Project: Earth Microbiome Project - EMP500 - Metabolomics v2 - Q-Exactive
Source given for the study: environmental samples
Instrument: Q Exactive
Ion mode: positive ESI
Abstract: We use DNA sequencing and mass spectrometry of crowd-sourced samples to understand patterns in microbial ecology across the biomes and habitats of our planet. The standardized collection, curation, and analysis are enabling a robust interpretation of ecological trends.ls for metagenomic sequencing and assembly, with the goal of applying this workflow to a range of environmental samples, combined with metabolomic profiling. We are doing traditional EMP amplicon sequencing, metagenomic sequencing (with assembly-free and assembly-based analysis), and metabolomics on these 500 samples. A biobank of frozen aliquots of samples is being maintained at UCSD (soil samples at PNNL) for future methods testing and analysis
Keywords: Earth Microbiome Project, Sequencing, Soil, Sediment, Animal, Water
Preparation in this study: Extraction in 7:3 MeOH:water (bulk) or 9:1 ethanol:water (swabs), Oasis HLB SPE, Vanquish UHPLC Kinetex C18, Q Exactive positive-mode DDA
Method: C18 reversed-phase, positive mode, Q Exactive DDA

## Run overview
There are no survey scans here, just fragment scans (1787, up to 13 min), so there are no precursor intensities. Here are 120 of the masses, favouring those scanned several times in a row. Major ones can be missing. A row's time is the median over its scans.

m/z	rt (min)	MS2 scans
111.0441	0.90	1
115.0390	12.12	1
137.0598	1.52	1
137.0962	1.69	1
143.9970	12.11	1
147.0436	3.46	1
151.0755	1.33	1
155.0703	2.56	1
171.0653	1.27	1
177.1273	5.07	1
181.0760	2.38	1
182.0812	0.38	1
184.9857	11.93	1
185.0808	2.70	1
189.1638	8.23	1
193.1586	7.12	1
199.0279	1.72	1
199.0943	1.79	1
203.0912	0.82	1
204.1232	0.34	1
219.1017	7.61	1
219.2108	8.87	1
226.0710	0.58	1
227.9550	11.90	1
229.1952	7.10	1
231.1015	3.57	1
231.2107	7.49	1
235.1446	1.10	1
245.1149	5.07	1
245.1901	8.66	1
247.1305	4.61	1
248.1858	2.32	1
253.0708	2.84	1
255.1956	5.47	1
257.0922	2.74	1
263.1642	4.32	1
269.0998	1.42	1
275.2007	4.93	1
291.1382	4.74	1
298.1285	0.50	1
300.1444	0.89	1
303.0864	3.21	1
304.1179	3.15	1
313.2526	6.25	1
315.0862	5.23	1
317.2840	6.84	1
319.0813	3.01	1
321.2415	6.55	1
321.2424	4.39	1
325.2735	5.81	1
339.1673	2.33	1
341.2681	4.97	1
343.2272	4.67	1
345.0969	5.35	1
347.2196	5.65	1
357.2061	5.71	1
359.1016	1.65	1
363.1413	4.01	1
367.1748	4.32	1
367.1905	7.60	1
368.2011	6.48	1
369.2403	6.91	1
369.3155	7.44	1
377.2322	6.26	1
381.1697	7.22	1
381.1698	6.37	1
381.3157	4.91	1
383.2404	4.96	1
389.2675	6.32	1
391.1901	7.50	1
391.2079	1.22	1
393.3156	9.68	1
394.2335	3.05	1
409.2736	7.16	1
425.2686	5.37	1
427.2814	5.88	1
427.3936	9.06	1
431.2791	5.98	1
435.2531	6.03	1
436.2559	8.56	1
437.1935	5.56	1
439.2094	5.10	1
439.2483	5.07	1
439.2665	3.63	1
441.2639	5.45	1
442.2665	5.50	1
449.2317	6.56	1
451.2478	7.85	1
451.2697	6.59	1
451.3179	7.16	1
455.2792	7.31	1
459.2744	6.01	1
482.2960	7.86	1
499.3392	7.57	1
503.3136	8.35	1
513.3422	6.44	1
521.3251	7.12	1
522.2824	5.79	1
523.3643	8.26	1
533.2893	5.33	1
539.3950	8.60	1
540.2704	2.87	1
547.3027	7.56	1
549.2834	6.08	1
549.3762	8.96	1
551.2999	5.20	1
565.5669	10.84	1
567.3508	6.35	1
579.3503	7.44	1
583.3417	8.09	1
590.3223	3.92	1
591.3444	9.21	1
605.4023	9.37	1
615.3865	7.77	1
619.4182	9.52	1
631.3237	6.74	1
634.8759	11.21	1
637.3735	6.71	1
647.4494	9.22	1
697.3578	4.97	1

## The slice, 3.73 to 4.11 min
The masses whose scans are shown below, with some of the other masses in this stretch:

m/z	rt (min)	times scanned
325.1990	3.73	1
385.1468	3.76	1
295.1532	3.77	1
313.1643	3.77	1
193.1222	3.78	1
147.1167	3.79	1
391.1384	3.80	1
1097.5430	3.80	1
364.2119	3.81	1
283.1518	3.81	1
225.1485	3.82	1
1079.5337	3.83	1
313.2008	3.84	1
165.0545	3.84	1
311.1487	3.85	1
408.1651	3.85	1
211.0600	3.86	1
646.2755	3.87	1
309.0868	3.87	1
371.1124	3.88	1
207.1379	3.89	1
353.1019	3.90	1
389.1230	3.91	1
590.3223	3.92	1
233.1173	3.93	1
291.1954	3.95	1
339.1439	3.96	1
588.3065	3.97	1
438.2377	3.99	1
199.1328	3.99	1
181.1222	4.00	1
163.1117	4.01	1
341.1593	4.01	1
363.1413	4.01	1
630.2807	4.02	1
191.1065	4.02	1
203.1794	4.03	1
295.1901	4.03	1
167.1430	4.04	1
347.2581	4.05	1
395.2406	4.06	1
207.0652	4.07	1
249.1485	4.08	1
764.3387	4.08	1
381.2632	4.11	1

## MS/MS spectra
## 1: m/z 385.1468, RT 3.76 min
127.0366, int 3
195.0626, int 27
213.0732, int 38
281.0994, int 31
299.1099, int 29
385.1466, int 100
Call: [M+Na]+ of C16H26O9, probably CC(O)CC(=O)OC(C)CC(=O)OC(C)CC(=O)OC(C)CC(=O)O. Estimated probability 0.78. Likely class: Carboxylic acids and derivatives.
Fragment ions: 127.0366 C4H8NaO3+; 195.0626 C8H12NaO4+; 213.0732 C8H14NaO5+; 281.0994 C12H18NaO6+; 299.1099 C12H20NaO7+ loss of C4H6O2; 385.1466 C16H26NaO9+ precursor
Structure candidates for C16H26O9 [M+Na]+, most likely first: CC(O)CC(=O)OC(C)CC(=O)OC(C)CC(=O)OC(C)CC(=O)O, p=78%; other, p=22%

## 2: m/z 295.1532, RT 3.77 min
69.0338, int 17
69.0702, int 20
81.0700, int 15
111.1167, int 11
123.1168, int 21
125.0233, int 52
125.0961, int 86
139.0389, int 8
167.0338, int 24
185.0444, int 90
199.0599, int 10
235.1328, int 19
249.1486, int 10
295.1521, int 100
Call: Mass differences fit CH2O2 to 249.1486, C2H4O2 to 235.1328. Tentative formulas, best first: C16H23O5+, score 0.89. If right, neutral C16H22O5, [M+H]+. Assuming C16H23O5+: fragments: 249.1486 C15H21O3+, 235.1328 C14H19O3+, 199.0599 C9H11O5+, 185.0444 C8H9O5+, 167.0338 C8H7O4+, 139.0389 C7H7O3+, 125.0961 C8H13O+, 125.0233 C6H5O3+, 123.1168 C9H15+, 111.1167 C8H15+, 81.0700 C6H9+, 69.0702 C5H9+, 69.0338 C4H5O+. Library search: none.

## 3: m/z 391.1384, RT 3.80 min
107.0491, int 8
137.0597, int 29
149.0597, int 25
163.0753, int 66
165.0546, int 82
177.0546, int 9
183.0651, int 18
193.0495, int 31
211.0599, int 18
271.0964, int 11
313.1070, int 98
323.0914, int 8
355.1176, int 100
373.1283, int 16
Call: Ion C20H23O8+, likely [M+H]+ of C20H22O8; structure open. Estimated probability 0.75.
Fragment ions: 107.0491 C7H7O+; 137.0597 C8H9O2+; 149.0597 C9H9O2+; 163.0753 C10H11O2+; 165.0546 C9H9O3+; 177.0546 C10H9O3+; 183.0651 C9H11O4+; 193.0495 C10H9O4+; 211.0599 C10H11O5+; 271.0964 C16H15O4+; 313.1070 C18H17O5+ loss of C2H6O3; 323.0914 C19H15O5+; 355.1176 C20H19O6+ loss of 2 H2O; 373.1283 C20H21O7+ loss of H2O

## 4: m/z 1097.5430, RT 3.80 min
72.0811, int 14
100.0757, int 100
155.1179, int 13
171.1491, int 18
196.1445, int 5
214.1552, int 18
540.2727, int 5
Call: By mass alone: 171.1491 C9H19N2O+, 155.1179 C8H15N2O+, 100.0757 C5H10NO+, 72.0811 C4H10N+. Formula: undetermined. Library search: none.

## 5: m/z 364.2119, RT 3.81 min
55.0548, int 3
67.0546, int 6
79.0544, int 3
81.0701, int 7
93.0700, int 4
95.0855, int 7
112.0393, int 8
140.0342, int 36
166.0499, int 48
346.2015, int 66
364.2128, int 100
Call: The ion is C20H30NO5+. Estimated probability 0.99.
Fragment ions: 55.0548 C4H7+; 67.0546 C5H7+; 79.0544 C6H7+; 81.0701 C6H9+; 93.0700 C7H9+; 95.0855 C7H11+; 112.0393 C5H6NO2+; 140.0342 C6H6NO3+; 166.0499 C8H8NO3+; 346.2015 C20H28NO4+ loss of H2O; 364.2128 C20H30NO5+ precursor

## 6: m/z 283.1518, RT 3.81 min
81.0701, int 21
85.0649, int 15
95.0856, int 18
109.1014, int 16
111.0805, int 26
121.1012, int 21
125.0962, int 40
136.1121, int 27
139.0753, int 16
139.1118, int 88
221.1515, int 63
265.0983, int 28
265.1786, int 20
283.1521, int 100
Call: By mass alone: 139.1118 C9H15O+, 136.1121 C9H14N+, 125.0962 C8H13O+, 111.0805 C7H11O+, 109.1014 C8H13+, 95.0856 C7H11+, 85.0649 C5H9O+, 81.0701 C6H9+. Tentative formulas, best first: C13H24NaO5+, score 0.23. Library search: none.

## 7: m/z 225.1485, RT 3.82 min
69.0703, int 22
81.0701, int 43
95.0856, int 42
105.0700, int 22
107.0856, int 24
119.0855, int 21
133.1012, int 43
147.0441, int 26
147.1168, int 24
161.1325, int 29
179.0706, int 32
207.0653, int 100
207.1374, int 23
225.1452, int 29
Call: The ion is C13H21O3+. Estimated probability 1.00.
Fragment ions: 69.0703 C5H9+; 81.0701 C6H9+; 95.0856 C7H11+; 105.0700 C8H9+; 107.0856 C8H11+; 119.0855 C9H11+; 147.1168 C11H15+ loss of C2H6O3; 161.1325 C12H17+ loss of CH2O2 + H2O; 207.1374 C13H19O2+ loss of H2O

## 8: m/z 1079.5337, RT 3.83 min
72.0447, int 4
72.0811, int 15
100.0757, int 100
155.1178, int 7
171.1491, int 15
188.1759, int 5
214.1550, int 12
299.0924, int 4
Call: Ion C58H75N6O14+, likely [2M+H]+ of C29H37N3O7; structure open. Another ion of the same compound would help confirm this. Estimated probability 0.79.
Fragment ions: 72.0447 C3H6NO+; 72.0811 C4H10N+; 100.0757 C5H10NO+; 155.1178 C8H15N2O+; 171.1491 C9H19N2O+; 188.1759 C9H22N3O+; 214.1550 C10H20N3O2+; 299.0924 C18H11N4O+

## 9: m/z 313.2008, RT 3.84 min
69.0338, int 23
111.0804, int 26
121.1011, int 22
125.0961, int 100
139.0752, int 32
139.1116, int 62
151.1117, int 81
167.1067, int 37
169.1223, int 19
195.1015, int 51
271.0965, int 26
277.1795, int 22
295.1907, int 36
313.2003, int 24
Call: The ion is C17H29O5+. Estimated probability 0.98.
Fragment ions: 69.0338 C4H5O+; 111.0804 C7H11O+; 125.0961 C8H13O+; 139.0752 C8H11O2+; 139.1116 C9H15O+; 151.1117 C10H15O+; 167.1067 C10H15O2+; 169.1223 C10H17O2+; 195.1015 C11H15O3+; 277.1795 C17H25O3+ loss of 2 H2O; 295.1907 C17H27O4+ loss of H2O; 313.2003 C17H29O5+ precursor

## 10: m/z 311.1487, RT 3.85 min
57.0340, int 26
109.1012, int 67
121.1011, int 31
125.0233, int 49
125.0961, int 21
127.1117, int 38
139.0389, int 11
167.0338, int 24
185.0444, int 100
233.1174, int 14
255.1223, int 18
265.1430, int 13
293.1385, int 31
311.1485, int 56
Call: Ion C16H23O6+, likely [M+H]+ of C16H22O6; structure open. Estimated probability 0.85.
Fragment ions: 57.0340 C3H5O+; 109.1012 C8H13+; 125.0233 C6H5O3+; 125.0961 C8H13O+; 127.1117 C8H15O+; 139.0389 C7H7O3+; 167.0338 C8H7O4+; 185.0444 C8H9O5+; 233.1174 C14H17O3+ loss of C2H6O3; 255.1223 C13H19O5+ loss of C3H4O; 265.1430 C15H21O4+ loss of CH2O2; 293.1385 C16H21O5+ loss of H2O; 311.1485 C16H23O6+ precursor

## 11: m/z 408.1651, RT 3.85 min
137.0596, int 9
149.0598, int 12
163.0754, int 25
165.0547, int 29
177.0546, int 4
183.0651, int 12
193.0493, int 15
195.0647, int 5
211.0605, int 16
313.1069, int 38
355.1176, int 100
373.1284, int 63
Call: Comes out with scan 3, and the two masses fit one molecule, C20H22O8, as [M+H]+ there and [M+NH4]+ here. That would make the ion C20H26NO8+.
Fragment ions: 137.0596 C8H9O2+; 149.0598 C9H9O2+; 163.0754 C10H11O2+; 165.0547 C9H9O3+; 177.0546 C10H9O3+; 183.0651 C9H11O4+; 193.0493 C10H9O4+; 195.0647 C10H11O4+; 211.0605 C10H11O5+; 313.1069 C18H17O5+; 355.1176 C20H19O6+ loss of 2 H2O + NH3; 373.1284 C20H21O7+ loss of H2O + NH3

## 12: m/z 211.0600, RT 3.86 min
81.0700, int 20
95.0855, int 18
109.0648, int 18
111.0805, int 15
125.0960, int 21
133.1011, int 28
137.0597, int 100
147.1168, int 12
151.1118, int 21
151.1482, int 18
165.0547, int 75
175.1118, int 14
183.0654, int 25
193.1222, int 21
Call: The ion is C10H11O5+. Estimated probability 0.98.
Fragment ions: 81.0700 C6H9+; 95.0855 C7H11+; 109.0648 C7H9O+; 111.0805 C7H11O+ loss of C3O4; 137.0597 C8H9O2+ loss of C2H2O3; 165.0547 C9H9O3+ loss of CH2O2; 183.0654 C9H11O4+ loss of CO

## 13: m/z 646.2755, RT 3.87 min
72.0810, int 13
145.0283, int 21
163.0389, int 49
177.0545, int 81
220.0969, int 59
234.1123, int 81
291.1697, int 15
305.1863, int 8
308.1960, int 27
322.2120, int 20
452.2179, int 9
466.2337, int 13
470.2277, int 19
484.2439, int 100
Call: Ion C35H40N3O9+, likely [M+H]+ of C35H39N3O9; structure open. Estimated probability 0.98. Likely class: Cinnamic acids and derivatives.
Fragment ions: 72.0810 C4H10N+; 145.0283 C9H5O2+; 163.0389 C9H7O3+; 177.0545 C10H9O3+; 220.0969 C12H14NO3+; 234.1123 C13H16NO3+; 291.1697 C16H23N2O3+; 305.1863 C17H25N2O3+; 308.1960 C16H26N3O3+; 322.2120 C17H28N3O3+; 452.2179 C25H30N3O5+; 466.2337 C26H32N3O5+; 470.2277 C25H32N3O6+; 484.2439 C26H34N3O6+
Structure candidates for C35H39N3O9 [M+H]+, most likely first: COc1cc(C=CC(=O)NCCCN(CCCCNC(=O)C=Cc2ccc(O)c(O)c2)C(=O)C=Cc2ccc(O)c(O)c2)ccc1O, p=27%; COc1cc(C=CC(=O)NCCCCN(CCCNC(=O)C=Cc2ccc(O)c(O)c2)C(=O)C=Cc2ccc(O)c(O)c2)ccc1O (in silico), p=9%; other, p=64%

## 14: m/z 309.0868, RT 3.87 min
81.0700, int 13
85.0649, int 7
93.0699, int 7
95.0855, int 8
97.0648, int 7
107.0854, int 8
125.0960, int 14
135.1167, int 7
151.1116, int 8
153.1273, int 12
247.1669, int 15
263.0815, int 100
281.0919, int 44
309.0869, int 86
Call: Ion C17H13N2O4+, likely [M+H]+ of C17H12N2O4; structure open. Estimated probability 0.86.
Fragment ions: 263.0815 C16H11N2O2+ loss of CH2O2; 281.0919 C16H13N2O3+ loss of CO; 309.0869 C17H13N2O4+ precursor
Structure candidates for C17H12N2O4 [M+H]+, most likely first: Flazin, O=C(O)c1cc2c([nH]c3ccccc32)c(-c2ccc(CO)o2)n1, p=33%; other, p=67%

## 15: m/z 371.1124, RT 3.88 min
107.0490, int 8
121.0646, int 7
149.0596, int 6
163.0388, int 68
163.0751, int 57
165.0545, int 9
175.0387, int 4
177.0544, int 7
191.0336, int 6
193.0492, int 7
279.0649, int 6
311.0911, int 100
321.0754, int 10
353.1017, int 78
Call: The ion is C20H19O7+. Estimated probability 1.00.
Fragment ions: 107.0490 C7H7O+; 121.0646 C8H9O+; 149.0596 C9H9O2+; 163.0388 C9H7O3+; 163.0751 C10H11O2+; 165.0545 C9H9O3+; 175.0387 C10H7O3+; 177.0544 C10H9O3+; 191.0336 C10H7O4+; 193.0492 C10H9O4+; 279.0649 C17H11O4+ loss of C3H8O3; 311.0911 C18H15O5+ loss of C2H4O2; 321.0754 C19H13O5+; 353.1017 C20H17O6+ loss of H2O

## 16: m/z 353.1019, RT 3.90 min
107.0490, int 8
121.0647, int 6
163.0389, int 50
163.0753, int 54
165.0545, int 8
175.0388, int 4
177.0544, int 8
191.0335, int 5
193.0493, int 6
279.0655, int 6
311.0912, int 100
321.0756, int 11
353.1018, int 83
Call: The ion is C20H17O6+. Estimated probability 0.98.
Fragment ions: 107.0490 C7H7O+; 121.0647 C8H9O+; 163.0389 C9H7O3+; 163.0753 C10H11O2+; 165.0545 C9H9O3+; 175.0388 C10H7O3+; 177.0544 C10H9O3+; 191.0335 C10H7O4+; 193.0493 C10H9O4+; 279.0655 C17H11O4+ loss of C3H6O2; 311.0912 C18H15O5+ loss of C2H2O; 321.0756 C19H13O5+ loss of CH4O; 353.1018 C20H17O6+ precursor

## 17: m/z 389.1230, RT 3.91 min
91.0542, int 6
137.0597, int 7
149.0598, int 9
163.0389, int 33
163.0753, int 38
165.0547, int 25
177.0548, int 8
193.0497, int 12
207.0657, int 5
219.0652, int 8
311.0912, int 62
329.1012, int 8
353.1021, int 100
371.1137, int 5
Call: The ion is C20H21O8+. Estimated probability 1.00.
Fragment ions: 91.0542 C7H7+; 137.0597 C8H9O2+; 149.0598 C9H9O2+; 163.0389 C9H7O3+; 163.0753 C10H11O2+; 165.0547 C9H9O3+; 177.0548 C10H9O3+; 193.0497 C10H9O4+; 207.0657 C11H11O4+; 219.0652 C12H11O4+; 311.0912 C18H15O5+ loss of C2H6O3; 329.1012 C18H17O6+ loss of C2H4O2; 353.1021 C20H17O6+ loss of 2 H2O; 371.1137 C20H19O7+ loss of H2O

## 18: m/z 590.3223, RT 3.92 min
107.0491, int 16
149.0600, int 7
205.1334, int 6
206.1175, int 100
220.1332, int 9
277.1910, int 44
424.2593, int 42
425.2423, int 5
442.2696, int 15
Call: Ion C34H44N3O6+, likely [M+H]+ of C34H43N3O6; structure open. Estimated probability 0.91. Likely class: Phenols.
Fragment ions: 107.0491 C7H7O+; 149.0600 C9H9O2+; 205.1334 C12H17N2O+; 206.1175 C12H16NO2+; 220.1332 C13H18NO2+; 277.1910 C16H25N2O2+; 424.2593 C25H34N3O3+; 425.2423 C25H33N2O4+; 442.2696 C25H36N3O4+
Structure candidates for C34H43N3O6 [M+H]+, most likely first: O=C(CCc1ccc(O)cc1)NCCCCN(CCCNC(=O)CCc1ccc(O)cc1)C(=O)CCc1ccc(O)cc1 (in silico), p=20%; other, p=80%

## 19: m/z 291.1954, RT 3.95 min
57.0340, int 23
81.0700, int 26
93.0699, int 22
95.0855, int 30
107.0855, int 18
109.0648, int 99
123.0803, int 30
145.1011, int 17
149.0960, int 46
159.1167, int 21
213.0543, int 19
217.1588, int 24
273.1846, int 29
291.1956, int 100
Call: The ion is C18H27O3+. Estimated probability 1.00.
Fragment ions: 57.0340 C3H5O+; 81.0700 C6H9+; 93.0699 C7H9+; 95.0855 C7H11+; 107.0855 C8H11+; 109.0648 C7H9O+; 123.0803 C8H11O+; 145.1011 C11H13+; 149.0960 C10H13O+; 159.1167 C12H15+; 217.1588 C15H21O+ loss of C3H6O2; 273.1846 C18H25O2+ loss of H2O; 291.1956 C18H27O3+ precursor

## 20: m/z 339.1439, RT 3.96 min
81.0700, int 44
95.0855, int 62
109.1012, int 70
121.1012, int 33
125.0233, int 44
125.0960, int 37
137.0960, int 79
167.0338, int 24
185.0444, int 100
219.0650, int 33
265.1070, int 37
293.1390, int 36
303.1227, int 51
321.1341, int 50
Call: The ion is C17H23O7+. Estimated probability 0.99.
Fragment ions: 81.0700 C6H9+; 95.0855 C7H11+; 109.1012 C8H13+; 125.0233 C6H5O3+; 125.0960 C8H13O+; 137.0960 C9H13O+; 167.0338 C8H7O4+; 185.0444 C8H9O5+; 219.0650 C12H11O4+; 265.1070 C14H17O5+ loss of C3H6O2; 293.1390 C16H21O5+ loss of CH2O2; 303.1227 C17H19O5+ loss of 2 H2O; 321.1341 C17H21O6+ loss of H2O

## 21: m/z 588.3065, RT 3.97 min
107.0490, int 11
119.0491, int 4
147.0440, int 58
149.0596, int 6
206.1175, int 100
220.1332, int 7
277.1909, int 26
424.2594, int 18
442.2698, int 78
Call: By mass alone: 107.0490 C7H7O+. Tentative formulas, best first: C34H42N3O6+, score 0.41. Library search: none.

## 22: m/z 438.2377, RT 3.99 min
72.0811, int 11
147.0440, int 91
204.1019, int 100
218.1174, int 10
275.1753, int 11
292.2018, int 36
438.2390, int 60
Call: Tentative: Dicoumaroyl Spermidine (C25H31N3O4, [M+H]+), O=C(C=Cc1ccc(O)cc1)NCCCCNCCCNC(=O)C=Cc1ccc(O)cc1, or a close isomer. (Benzenoids > Benzene and substituted derivatives).
Fragment ions: 72.0811 C4H10N+; 147.0440 C9H7O2+; 204.1019 C12H14NO2+; 275.1753 C16H23N2O2+; 292.2018 C16H26N3O2+; 438.2390 C25H32N3O4+ precursor

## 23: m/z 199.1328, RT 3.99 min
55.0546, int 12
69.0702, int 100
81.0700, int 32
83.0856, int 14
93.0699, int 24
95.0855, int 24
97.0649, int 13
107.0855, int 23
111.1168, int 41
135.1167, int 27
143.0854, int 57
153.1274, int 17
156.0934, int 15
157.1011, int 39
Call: The ion is C11H19O3+. Estimated probability 1.00.
Fragment ions: 55.0546 C4H7+; 69.0702 C5H9+; 81.0700 C6H9+; 83.0856 C6H11+; 93.0699 C7H9+; 95.0855 C7H11+; 97.0649 C6H9O+; 107.0855 C8H11+ loss of C3H8O3; 111.1168 C8H15+ loss of C3H4O3; 153.1274 C10H17O+ loss of CH2O2

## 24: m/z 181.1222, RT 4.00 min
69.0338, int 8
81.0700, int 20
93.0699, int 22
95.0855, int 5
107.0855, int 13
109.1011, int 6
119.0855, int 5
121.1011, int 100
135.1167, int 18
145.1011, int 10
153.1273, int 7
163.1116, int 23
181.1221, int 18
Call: Ion C11H17O2+, likely [M+H]+ of C11H16O2; structure open. Estimated probability 0.88.
Fragment ions: 69.0338 C4H5O+; 81.0700 C6H9+; 93.0699 C7H9+ loss of C4H8O2; 95.0855 C7H11+ loss of C4H6O2; 107.0855 C8H11+ loss of C3H6O2; 109.1011 C8H13+ loss of C3H4O2; 119.0855 C9H11+ loss of C2H6O2; 145.1011 C11H13+ loss of 2 H2O; 153.1273 C10H17O+ loss of CO; 163.1116 C11H15O+ loss of H2O; 181.1221 C11H17O2+ precursor

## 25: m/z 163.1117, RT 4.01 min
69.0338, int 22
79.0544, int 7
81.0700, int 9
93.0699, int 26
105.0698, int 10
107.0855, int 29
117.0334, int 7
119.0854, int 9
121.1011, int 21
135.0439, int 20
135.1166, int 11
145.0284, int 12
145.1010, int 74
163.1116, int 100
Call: Elutes with scan 24, and together they fit one molecule, C11H16O2, as [M+H]+ there and [M+H-H2O]+ here. The ion is then C11H15O+.
Fragment ions: 69.0338 C4H5O+ loss of C7H10; 79.0544 C6H7+ loss of C5H8O; 81.0700 C6H9+ loss of C5H6O; 93.0699 C7H9+ loss of C4H6O; 105.0698 C8H9+ loss of C3H6O; 107.0855 C8H11+ loss of C3H4O; 119.0854 C9H11+ loss of C2H4O; 145.1010 C11H13+ loss of H2O; 163.1116 C11H15O+ precursor

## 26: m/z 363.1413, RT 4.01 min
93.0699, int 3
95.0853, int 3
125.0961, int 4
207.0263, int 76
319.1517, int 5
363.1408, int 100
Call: Ion C17H24NaO7+, likely [M+Na]+ of C17H24O7; structure open. Estimated probability 0.97.
Fragment ions: 93.0699 C7H9+; 95.0853 C7H11+; 125.0961 C8H13O+; 207.0263 C8H8NaO5+; 319.1517 C16H24NaO5+ loss of CO2; 363.1408 C17H24NaO7+ precursor

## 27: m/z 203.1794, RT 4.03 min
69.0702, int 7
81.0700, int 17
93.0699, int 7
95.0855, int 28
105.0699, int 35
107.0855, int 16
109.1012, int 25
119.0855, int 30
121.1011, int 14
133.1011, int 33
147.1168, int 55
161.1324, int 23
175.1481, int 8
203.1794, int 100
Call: The ion is C15H23+. Estimated probability 1.00.
Fragment ions: 69.0702 C5H9+; 81.0700 C6H9+; 93.0699 C7H9+; 95.0855 C7H11+; 105.0699 C8H9+ loss of C7H14; 107.0855 C8H11+ loss of C7H12; 109.1012 C8H13+ loss of C7H10; 119.0855 C9H11+ loss of C6H12; 147.1168 C11H15+ loss of C4H8; 161.1324 C12H17+ loss of C3H6; 175.1481 C13H19+ loss of C2H4; 203.1794 C15H23+ precursor

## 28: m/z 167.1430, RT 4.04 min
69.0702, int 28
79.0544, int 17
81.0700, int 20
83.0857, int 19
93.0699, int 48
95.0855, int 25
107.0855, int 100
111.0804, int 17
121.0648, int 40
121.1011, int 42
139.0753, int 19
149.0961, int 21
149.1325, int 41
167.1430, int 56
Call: The ion is C11H19O+. Estimated probability 1.00.
Fragment ions: 69.0702 C5H9+ loss of C6H10O; 79.0544 C6H7+ loss of C5H12O; 81.0700 C6H9+ loss of C5H10O; 83.0857 C6H11+ loss of C5H8O; 93.0699 C7H9+ loss of C4H10O; 95.0855 C7H11+ loss of C4H8O; 107.0855 C8H11+ loss of C3H8O; 111.0804 C7H11O+ loss of C4H8; 149.1325 C11H17+ loss of H2O; 167.1430 C11H19O+ precursor

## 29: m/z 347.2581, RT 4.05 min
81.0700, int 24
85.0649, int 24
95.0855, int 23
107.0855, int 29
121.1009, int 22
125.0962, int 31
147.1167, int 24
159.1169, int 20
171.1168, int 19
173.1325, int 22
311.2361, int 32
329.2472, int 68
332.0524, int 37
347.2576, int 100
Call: The ion is C22H35O3+. Estimated probability 0.99.
Fragment ions: 81.0700 C6H9+; 85.0649 C5H9O+; 95.0855 C7H11+; 107.0855 C8H11+; 125.0962 C8H13O+; 147.1167 C11H15+; 159.1169 C12H15+; 171.1168 C13H15+; 173.1325 C13H17+; 311.2361 C22H31O+ loss of 2 H2O; 329.2472 C22H33O2+ loss of H2O; 347.2576 C22H35O3+ precursor

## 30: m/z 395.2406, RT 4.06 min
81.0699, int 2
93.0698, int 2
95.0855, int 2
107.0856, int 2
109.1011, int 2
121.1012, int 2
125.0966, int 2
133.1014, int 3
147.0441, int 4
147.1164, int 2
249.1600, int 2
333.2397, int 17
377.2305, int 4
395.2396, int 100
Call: Best ion formula, uncertain: C20H36NaO6+. Estimated probability 0.59.
Fragment ions: 81.0699 C6H9+; 93.0698 C7H9+; 95.0855 C7H11+; 107.0856 C8H11+; 109.1011 C8H13+; 125.0966 C8H13O+; 147.0441 C9H7O2+; 147.1164 C11H15+; 333.2397 C19H34NaO3+ loss of CH2O3; 377.2305 C20H34NaO5+ loss of H2O; 395.2396 C20H36NaO6+ precursor

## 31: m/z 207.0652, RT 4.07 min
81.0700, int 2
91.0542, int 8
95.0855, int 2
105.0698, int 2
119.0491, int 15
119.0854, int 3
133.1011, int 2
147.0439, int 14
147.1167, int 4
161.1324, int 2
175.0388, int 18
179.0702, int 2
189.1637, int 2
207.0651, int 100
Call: The ion is C11H11O4+. Estimated probability 1.00. Likely class: Cinnamic acids and derivatives.
Fragment ions: 91.0542 C7H7+; 105.0698 C8H9+; 119.0491 C8H7O+ loss of C3H4O3; 119.0854 C9H11+ loss of C2O4; 147.0439 C9H7O2+ loss of C2H4O2; 175.0388 C10H7O3+ loss of CH4O; 179.0702 C10H11O3+ loss of CO; 207.0651 C11H11O4+ precursor

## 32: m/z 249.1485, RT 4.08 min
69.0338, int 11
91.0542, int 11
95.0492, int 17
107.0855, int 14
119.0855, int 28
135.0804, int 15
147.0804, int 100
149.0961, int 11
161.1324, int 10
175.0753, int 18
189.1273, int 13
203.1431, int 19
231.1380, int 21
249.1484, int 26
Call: Ion C15H21O3+, likely [M+H]+ of C15H20O3; structure open. Estimated probability 0.78.
Fragment ions: 69.0338 C4H5O+; 91.0542 C7H7+; 95.0492 C6H7O+; 107.0855 C8H11+; 119.0855 C9H11+; 135.0804 C9H11O+; 147.0804 C10H11O+; 149.0961 C10H13O+; 161.1324 C12H17+ loss of C3H4O3; 175.0753 C11H11O2+ loss of C4H10O; 189.1273 C13H17O+ loss of C2H4O2; 203.1431 C14H19O+ loss of CH2O2; 231.1380 C15H19O2+ loss of H2O; 249.1484 C15H21O3+ precursor

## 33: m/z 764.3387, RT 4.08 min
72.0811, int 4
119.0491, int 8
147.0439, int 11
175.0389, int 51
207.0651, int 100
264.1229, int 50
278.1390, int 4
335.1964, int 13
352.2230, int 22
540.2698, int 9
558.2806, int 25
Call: Ion C40H50N3O12+, likely [M+H]+ of C40H49N3O12; structure open. Estimated probability 0.95. Likely class: Cinnamic acids and derivatives.
Fragment ions: 72.0811 C4H10N+; 119.0491 C8H7O+; 147.0439 C9H7O2+; 175.0389 C10H7O3+; 207.0651 C11H11O4+; 264.1229 C14H18NO4+; 278.1390 C15H20NO4+; 335.1964 C18H27N2O4+; 352.2230 C18H30N3O4+; 540.2698 C29H38N3O7+; 558.2806 C29H40N3O8+
Structure candidates for C40H49N3O12 [M+H]+, most likely first: COc1cc(C=CC(=O)NCCCCN(CCCNC(=O)C=Cc2cc(OC)c(O)c(OC)c2)C(=O)C=Cc2cc(OC)c(O)c(OC)c2)cc(OC)c1O (in silico), p=19%; other, p=81%

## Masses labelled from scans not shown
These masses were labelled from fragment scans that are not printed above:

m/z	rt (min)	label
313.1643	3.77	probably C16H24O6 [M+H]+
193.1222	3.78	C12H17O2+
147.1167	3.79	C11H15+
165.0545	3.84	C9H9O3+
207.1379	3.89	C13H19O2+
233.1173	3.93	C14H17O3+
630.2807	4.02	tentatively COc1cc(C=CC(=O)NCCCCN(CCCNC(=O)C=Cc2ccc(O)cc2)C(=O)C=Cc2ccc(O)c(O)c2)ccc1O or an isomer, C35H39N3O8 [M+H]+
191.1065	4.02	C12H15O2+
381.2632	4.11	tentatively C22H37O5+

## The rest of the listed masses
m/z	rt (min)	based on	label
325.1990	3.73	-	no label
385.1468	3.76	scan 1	likely CC(O)CC(=O)OC(C)CC(=O)OC(C)CC(=O)OC(C)CC(=O)O, C16H26O9 [M+Na]+
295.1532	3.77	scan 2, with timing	probably [M+H-H2O]+ of the molecule that gives 313.1643 (C16H24O6)
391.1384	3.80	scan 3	probably C20H22O8 [M+H]+
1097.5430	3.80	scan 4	no label
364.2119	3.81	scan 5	C20H30NO5+
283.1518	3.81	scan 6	no label
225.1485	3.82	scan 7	C13H21O3+
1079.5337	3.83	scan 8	probably C29H37N3O7 [2M+H]+
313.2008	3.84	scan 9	C17H29O5+
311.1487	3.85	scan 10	probably C16H22O6 [M+H]+
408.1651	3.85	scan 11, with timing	probably [M+NH4]+ of the molecule that gives 391.1384 (C20H22O8)
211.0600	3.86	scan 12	C10H11O5+
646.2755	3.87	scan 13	probably C35H39N3O9 [M+H]+
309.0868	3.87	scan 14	probably C17H12N2O4 [M+H]+
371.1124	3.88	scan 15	C20H19O7+
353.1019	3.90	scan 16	C20H17O6+
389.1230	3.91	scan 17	C20H21O8+
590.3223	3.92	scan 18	probably C34H43N3O6 [M+H]+
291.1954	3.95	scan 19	C18H27O3+
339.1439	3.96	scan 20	C17H23O7+
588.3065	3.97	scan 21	no label
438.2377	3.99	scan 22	tentatively Dicoumaroyl Spermidine or an isomer, C25H31N3O4 [M+H]+
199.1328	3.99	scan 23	C11H19O3+
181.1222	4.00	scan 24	probably C11H16O2 [M+H]+
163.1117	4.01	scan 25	C11H15O+
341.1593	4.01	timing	probably [M+H]+ of the molecule that gives 363.1413 (C17H24O7)
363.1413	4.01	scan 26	probably C17H24O7 [M+Na]+
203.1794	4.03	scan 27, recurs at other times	C15H23+ (perhaps background, or a peak's tail)
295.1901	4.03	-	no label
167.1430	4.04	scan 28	C11H19O+
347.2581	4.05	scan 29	C22H35O3+
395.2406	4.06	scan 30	tentatively C20H36NaO6+
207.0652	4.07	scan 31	C11H11O4+
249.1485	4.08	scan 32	probably C15H20O3 [M+H]+
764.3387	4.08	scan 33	probably C40H49N3O12 [M+H]+

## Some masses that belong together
- At 3.77 min, 2 masses probably come from one molecule, C16H24O6: 313.1643 [M+H]+ and 295.1532 [M+H-H2O]+.
- At 3.80 min, 2 masses probably come from one molecule, C20H22O8: 391.1384 [M+H]+ and 408.1651 [M+NH4]+.
- At 4.01 min, 2 masses probably come from one molecule, C17H24O7: 363.1413 [M+Na]+ and 341.1593 [M+H]+.